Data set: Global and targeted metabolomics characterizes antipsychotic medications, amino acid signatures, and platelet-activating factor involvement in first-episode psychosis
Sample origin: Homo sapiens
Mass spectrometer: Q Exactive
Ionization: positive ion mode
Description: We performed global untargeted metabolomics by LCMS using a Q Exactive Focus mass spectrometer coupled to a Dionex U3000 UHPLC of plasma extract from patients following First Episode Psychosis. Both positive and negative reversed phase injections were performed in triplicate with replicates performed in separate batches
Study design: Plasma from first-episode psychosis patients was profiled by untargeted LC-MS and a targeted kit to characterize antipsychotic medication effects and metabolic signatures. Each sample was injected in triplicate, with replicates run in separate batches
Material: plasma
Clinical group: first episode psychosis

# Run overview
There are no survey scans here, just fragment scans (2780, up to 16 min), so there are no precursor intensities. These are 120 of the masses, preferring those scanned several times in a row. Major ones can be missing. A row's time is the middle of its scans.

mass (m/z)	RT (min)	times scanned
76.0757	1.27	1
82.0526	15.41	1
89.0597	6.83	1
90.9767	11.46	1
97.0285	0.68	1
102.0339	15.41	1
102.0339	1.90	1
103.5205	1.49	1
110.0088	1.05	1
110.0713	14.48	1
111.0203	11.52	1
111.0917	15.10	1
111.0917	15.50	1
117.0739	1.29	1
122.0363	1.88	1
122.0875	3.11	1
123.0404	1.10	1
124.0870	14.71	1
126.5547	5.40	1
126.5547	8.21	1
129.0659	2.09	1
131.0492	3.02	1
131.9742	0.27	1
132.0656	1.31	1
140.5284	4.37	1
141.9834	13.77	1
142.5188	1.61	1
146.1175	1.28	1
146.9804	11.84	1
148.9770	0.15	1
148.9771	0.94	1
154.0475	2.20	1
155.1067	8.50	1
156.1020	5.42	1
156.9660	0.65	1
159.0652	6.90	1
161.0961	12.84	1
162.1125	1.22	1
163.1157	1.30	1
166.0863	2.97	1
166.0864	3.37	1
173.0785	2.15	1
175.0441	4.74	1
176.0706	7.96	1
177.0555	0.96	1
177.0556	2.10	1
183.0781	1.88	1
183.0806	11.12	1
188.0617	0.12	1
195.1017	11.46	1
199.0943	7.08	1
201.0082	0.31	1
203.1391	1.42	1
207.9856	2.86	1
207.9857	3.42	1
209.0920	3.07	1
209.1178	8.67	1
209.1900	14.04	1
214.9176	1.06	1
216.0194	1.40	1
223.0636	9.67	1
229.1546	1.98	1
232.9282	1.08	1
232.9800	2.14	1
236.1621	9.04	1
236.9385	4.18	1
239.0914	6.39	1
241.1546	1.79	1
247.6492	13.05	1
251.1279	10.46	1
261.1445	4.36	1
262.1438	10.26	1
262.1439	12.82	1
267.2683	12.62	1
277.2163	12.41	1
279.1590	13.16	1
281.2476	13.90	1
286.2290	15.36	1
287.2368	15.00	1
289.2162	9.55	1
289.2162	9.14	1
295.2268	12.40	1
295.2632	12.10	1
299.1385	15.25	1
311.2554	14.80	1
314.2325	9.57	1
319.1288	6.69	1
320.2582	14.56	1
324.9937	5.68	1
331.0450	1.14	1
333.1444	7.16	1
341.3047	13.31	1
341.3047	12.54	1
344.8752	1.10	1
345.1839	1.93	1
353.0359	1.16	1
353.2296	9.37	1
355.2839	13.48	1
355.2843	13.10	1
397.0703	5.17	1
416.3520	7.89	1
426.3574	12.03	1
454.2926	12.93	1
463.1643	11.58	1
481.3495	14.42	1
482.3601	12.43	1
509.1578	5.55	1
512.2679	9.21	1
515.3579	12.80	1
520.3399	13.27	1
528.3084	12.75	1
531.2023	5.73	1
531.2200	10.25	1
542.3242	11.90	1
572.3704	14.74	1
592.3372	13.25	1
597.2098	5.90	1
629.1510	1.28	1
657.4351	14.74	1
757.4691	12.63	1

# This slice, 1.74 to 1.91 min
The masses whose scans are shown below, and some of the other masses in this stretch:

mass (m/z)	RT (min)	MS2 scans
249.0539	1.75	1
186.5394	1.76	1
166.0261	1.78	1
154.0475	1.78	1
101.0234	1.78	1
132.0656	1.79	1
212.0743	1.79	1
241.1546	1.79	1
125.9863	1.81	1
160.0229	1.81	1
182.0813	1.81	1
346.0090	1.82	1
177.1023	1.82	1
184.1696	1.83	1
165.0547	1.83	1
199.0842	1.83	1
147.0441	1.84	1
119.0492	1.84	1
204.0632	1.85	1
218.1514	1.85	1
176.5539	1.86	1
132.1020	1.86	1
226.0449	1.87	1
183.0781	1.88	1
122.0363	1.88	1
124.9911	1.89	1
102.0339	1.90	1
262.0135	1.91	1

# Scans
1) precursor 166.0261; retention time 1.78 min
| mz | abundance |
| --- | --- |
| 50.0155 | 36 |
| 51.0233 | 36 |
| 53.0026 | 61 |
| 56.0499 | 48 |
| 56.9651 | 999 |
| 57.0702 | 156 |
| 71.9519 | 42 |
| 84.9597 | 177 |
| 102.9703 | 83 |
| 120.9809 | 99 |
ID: Ion formula probably C6H9KNO2+. This ion alone may not settle the call. Some main peaks are unassigned, so the spectrum may be mixed.

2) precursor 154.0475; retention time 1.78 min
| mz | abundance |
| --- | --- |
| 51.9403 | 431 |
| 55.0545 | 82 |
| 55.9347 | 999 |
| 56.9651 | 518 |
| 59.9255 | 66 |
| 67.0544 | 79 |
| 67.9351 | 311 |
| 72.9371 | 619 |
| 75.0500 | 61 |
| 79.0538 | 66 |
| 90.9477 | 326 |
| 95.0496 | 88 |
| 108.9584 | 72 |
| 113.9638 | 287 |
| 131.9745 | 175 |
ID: Composition C5H9NNaO3+; not identified further. This ion alone may not settle the call. Some main peaks are unassigned, so the spectrum may be mixed.

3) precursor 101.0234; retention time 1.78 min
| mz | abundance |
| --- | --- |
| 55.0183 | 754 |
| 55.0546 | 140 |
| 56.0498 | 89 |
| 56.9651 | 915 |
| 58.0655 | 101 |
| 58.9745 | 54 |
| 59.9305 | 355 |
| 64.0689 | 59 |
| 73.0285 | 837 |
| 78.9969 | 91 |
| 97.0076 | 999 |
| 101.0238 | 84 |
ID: Composition C4H5O3+; not identified further. Some main peaks are unassigned, so the spectrum may be mixed.

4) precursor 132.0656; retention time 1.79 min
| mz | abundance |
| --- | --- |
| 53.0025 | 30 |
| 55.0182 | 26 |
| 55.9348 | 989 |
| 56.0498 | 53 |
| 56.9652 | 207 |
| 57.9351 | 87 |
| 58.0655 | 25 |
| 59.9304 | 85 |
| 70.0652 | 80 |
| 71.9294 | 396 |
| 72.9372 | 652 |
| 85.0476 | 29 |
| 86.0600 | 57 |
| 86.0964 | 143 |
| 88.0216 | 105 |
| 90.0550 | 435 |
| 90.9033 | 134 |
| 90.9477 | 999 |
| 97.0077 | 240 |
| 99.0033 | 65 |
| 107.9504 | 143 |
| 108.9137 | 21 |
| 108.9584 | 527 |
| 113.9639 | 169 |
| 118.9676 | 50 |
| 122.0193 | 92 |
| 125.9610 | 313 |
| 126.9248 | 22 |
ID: Ion C5H10NO3+, likely [M+H]+ of C5H9NO3; structure open. Some main peaks are unassigned, so the spectrum may be mixed.

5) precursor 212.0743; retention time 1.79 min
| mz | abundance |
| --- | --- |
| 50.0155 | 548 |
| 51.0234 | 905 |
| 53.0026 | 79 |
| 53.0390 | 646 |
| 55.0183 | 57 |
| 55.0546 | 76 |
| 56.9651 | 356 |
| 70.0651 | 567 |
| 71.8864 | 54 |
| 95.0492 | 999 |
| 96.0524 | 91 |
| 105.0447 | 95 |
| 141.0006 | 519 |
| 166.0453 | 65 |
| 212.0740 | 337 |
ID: Ion formula probably C10H14NO2S+. Estimated probability 0.54.
Fragment ions:
  50.0155 C4H2+•
  51.0234 C4H3+
  53.0026 C3HO+
  53.0390 C4H5+
  55.0183 C3H3O+
  55.0546 C4H7+
  70.0651 C4H8N+
  95.0492 C6H7O+
  141.0006 C6H5O2S+ loss of C4H9N
  212.0740 C10H14NO2S+ precursor
Chance of each structure for C10H13NO2S [M+H]+:
  1-(benzenesulfonyl)pyrrolidine, O=S(=O)(c1ccccc1)N1CCCC1 0.44
  other 0.56

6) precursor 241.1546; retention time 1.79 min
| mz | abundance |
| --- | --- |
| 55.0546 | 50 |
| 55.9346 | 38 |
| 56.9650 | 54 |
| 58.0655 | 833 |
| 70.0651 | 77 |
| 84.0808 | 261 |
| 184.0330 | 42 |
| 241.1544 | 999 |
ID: Composition C12H21N2O3+; not identified further. Estimated probability 1.00. Likely class: Carboxylic acids and derivatives.
Fragment ions:
  55.0546 C4H7+
  58.0655 C3H8N+
  70.0651 C4H8N+
  84.0808 C5H10N+
  241.1544 C12H21N2O3+ precursor

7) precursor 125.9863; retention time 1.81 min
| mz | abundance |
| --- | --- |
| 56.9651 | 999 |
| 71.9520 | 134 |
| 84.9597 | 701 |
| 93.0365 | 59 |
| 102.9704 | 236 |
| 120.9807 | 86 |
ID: Reads as inorganic or metal-containing ion. Estimated probability 0.80.

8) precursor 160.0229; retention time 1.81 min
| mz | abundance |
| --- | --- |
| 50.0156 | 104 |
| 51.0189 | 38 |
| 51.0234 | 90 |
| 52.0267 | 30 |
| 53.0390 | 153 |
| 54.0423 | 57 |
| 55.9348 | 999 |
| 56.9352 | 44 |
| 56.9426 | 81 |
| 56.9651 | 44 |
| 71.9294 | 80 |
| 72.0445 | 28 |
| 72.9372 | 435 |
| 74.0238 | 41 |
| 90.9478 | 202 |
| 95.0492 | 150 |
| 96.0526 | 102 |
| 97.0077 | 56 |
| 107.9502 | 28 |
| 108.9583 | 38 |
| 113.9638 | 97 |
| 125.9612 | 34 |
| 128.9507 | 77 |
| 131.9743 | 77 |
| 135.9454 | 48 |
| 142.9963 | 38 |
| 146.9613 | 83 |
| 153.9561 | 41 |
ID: No confident formula. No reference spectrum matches.

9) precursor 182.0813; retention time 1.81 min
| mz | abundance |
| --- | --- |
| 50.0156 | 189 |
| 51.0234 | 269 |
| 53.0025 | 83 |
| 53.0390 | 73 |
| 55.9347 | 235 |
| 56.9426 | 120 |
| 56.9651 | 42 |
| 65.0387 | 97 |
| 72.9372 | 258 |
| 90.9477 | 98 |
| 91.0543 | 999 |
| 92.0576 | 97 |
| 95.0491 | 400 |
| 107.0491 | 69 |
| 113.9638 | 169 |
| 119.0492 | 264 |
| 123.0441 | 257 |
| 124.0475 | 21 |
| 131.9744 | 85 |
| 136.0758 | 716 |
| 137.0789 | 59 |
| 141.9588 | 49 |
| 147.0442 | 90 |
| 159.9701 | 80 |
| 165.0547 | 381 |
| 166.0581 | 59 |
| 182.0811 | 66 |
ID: Tentative: Tyrosine (C9H11NO3, [M+H]+), NC(Cc1ccc(O)cc1)C(=O)O, or a close isomer. (Carboxylic acids and derivatives).
Fragment ions:
  65.0387 C5H5+
  91.0543 C7H7+ loss of C2H5NO3
  95.0491 C6H7O+ loss of C3H5NO2
  107.0491 C7H7O+ loss of C2H5NO2
  119.0492 C8H7O+ loss of CH5NO2
  123.0441 C7H7O2+ loss of C2H5NO
  136.0758 C8H10NO+ loss of CH2O2
  147.0442 C9H7O2+ loss of H2O + NH3
  165.0547 C9H9O3+ loss of NH3
  182.0811 C9H12NO3+ precursor

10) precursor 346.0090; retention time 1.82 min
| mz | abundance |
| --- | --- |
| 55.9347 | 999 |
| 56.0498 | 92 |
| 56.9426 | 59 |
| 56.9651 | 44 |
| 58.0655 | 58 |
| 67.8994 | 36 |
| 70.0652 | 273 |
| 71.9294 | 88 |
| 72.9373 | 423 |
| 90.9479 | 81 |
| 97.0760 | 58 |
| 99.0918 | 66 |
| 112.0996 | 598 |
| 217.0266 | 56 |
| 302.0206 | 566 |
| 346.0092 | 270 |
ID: Reads as iron adduct ion (FeC10H14N2O8+). Estimated probability 0.52.

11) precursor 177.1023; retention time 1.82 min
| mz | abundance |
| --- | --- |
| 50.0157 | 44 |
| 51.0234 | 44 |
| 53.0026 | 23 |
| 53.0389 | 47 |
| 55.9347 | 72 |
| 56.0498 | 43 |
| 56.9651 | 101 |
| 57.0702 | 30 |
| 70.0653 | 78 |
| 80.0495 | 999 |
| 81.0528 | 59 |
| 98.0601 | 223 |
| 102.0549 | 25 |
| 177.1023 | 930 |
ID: C10H12N2O, [M+H]+: cotinine or an isomer (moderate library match). CN1C(=O)CCC1c1cccnc1. Class: Pyridines and derivatives.
Fragment ions:
  53.0389 C4H5+
  70.0653 C4H8N+
  80.0495 C5H6N+ loss of C5H7NO
  98.0601 C5H8NO+ loss of C5H5N
  177.1023 C10H13N2O+ precursor

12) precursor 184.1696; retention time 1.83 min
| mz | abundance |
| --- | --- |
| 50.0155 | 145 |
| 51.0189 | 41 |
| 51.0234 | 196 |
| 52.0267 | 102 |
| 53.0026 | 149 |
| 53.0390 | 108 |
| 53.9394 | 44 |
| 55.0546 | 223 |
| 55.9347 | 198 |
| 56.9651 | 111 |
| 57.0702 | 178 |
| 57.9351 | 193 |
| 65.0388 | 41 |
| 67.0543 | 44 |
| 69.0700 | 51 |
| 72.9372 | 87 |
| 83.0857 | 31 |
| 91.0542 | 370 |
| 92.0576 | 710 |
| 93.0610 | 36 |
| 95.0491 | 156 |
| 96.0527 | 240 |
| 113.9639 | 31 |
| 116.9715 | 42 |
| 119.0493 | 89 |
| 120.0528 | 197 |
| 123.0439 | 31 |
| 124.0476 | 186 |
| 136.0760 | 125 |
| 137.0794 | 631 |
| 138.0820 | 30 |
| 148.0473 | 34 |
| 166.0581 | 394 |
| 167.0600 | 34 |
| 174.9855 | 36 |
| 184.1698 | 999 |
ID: Ion formula probably C11H22NO+. Some main peaks are unassigned, so the spectrum may be mixed.

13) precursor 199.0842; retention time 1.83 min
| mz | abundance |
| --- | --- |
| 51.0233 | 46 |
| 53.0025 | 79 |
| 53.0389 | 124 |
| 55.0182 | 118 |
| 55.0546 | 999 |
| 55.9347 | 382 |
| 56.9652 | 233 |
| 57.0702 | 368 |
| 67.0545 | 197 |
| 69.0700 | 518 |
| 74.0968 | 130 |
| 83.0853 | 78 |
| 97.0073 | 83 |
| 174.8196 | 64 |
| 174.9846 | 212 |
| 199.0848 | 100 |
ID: Elutes with scan 11, and the two masses fit one molecule, C10H12N2O, as [M+H]+ there and [M+Na]+ here. Likely cotinine, CN1C(=O)CCC1c1cccnc1 (C10H12N2O, [M+Na]+). Estimated probability 0.80. Likely class: Pyridines and derivatives. This ion alone may not settle the call.
Fragment ions:
  51.0233 C4H3+
  53.0025 C3HO+
  53.0389 C4H5+
  55.0182 C3H3O+
  55.0546 C4H7+
  57.0702 C4H9+
  67.0545 C5H7+
  69.0700 C5H9+
  83.0853 C6H11+
  199.0848 C10H12N2NaO+ precursor

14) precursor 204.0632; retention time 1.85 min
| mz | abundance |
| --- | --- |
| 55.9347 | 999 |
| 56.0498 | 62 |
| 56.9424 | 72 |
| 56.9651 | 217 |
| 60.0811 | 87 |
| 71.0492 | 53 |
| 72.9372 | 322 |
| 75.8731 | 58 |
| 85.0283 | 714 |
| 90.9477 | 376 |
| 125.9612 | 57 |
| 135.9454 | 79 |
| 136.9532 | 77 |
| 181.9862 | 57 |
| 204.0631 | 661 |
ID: Comes out with scan 9, and together they fit one molecule, C9H11NO3, as [M+H]+ there and [M+Na]+ here. The ion is then C9H11NNaO3+.

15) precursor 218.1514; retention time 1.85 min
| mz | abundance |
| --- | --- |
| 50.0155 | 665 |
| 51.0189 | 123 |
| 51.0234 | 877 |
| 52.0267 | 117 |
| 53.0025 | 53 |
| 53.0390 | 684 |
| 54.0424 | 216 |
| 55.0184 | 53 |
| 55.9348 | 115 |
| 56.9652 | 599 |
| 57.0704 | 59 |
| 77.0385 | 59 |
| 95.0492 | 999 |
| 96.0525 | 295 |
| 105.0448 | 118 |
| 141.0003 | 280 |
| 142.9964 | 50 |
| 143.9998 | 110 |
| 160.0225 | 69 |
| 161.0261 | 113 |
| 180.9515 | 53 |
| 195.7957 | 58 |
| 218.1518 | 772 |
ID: Ion C12H21NNaO+, likely [M+Na]+ of C12H21NO; structure open. This ion alone may not settle the call. Estimated probability 0.75.
Fragment ions:
  50.0155 C4H2+•
  51.0234 C4H3+
  53.0025 C3HO+
  53.0390 C4H5+
  55.0184 C3H3O+
  57.0704 C4H9+
  77.0385 C6H5+
  95.0492 C6H7O+
  218.1518 C12H21NNaO+ precursor

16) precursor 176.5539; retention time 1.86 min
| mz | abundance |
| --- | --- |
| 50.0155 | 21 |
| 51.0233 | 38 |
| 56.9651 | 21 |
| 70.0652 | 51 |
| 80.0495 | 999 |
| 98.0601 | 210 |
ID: No confident formula. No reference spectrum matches.

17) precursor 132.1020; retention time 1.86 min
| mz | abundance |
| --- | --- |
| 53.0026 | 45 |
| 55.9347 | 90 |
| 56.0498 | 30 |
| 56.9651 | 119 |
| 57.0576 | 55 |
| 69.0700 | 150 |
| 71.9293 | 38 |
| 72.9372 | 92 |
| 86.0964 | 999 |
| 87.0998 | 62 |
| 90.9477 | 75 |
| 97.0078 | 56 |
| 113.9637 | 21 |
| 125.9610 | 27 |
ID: Tentatively Isoleucine, CCC(C)C(N)C(=O)O or a related isomer (C6H13NO2, [M+H]+). Estimated probability 0.62. Likely class: Carboxylic acids and derivatives.
Fragment ions:
  53.0026 C3HO+
  69.0700 C5H9+ loss of CH5NO2
  86.0964 C5H12N+ loss of CH2O2

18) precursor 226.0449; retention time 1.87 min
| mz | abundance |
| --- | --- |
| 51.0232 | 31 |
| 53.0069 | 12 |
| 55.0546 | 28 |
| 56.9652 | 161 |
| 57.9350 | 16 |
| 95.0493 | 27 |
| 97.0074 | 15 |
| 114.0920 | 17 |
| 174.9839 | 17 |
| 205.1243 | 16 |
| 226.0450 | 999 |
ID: Comes out with scan 9, and the two masses fit one molecule, C9H11NO3, as [M+H]+ there and [M+2Na-H]+ here. Going by this scan only: No confident formula. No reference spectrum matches.

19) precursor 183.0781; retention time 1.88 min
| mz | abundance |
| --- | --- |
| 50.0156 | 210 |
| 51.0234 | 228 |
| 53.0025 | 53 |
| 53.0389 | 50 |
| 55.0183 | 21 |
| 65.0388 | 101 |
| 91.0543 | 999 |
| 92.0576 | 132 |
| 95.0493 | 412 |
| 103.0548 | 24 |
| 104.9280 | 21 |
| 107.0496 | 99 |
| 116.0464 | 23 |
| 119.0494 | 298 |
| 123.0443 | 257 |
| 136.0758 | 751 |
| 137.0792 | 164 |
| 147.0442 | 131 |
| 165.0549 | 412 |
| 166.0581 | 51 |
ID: Fragments with one fitting formula: 136.0758 C8H10NO+, 123.0443 C7H7O2+, 107.0496 C7H7O+, 95.0493 C6H7O+, 91.0543 C7H7+, 65.0388 C5H5+, 53.0389 C4H5+, 51.0234 C4H3+. Commonly read as 136.0758 (tyrosine immonium), 91.0543 (benzyl or tropylium), though other structures fit. No confident formula. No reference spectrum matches.

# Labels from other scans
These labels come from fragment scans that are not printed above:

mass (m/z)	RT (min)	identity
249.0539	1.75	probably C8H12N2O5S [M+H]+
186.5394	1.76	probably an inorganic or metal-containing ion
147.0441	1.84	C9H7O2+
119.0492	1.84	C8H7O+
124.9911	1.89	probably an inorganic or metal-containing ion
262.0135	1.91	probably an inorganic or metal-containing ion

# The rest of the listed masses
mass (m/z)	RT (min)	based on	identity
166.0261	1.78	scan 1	tentatively C6H9KNO2+ (the spectrum may be mixed)
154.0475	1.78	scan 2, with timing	probably [M+Na]+ of the molecule that gives 132.0656 (C5H9NO3)
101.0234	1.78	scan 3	probably C4H5O3+ (the spectrum may be mixed)
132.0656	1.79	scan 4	probably C5H9NO3 [M+H]+ (the spectrum may be mixed)
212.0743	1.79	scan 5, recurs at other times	tentatively C10H14NO2S+ (perhaps background, or a peak's tail)
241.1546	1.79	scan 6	C12H21N2O3+
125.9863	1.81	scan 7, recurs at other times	probably an inorganic or metal-containing ion (perhaps background, or a peak's tail)
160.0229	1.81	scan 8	unlabelled
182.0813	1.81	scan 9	tentatively Tyrosine or an isomer, C9H11NO3 [M+H]+
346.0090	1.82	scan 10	probably an iron adduct ion
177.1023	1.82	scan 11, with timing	probably [M+H]+ of the molecule that gives 199.0842 (likely cotinine)
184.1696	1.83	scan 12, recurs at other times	tentatively C11H22NO+ (the spectrum may be mixed) (perhaps background, or a peak's tail)
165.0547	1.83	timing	probably [M+H-NH3]+ of the molecule that gives 182.0813 (tentatively Tyrosine or an isomer)
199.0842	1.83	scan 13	likely cotinine, C10H12N2O [M+Na]+
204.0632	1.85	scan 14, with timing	probably [M+Na]+ of the molecule that gives 182.0813 (tentatively Tyrosine or an isomer)
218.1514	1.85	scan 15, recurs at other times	probably C12H21NO [M+Na]+ (perhaps background, or a peak's tail)
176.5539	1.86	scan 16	unlabelled
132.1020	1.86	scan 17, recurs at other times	tentatively Isoleucine or an isomer, C6H13NO2 [M+H]+ (perhaps background, or a peak's tail)
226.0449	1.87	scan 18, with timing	probably [M+2Na-H]+ of the molecule that gives 182.0813 (tentatively Tyrosine or an isomer)
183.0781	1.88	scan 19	unlabelled
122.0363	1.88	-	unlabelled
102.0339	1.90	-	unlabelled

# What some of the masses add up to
- At 1.79 min, 2 masses probably come from one molecule, C5H9NO3: 132.0656 [M+H]+ and 154.0475 [M+Na]+.
- At 1.81 min, 4 masses probably come from one molecule, tentatively Tyrosine or an isomer (C9H11NO3): 182.0813 [M+H]+, 204.0632 [M+Na]+, 226.0449 [M+2Na-H]+ and 165.0547 [M+H-NH3]+.
- At 1.83 min, 2 masses probably come from one molecule, likely cotinine (C10H12N2O): 199.0842 [M+Na]+ and 177.1023 [M+H]+.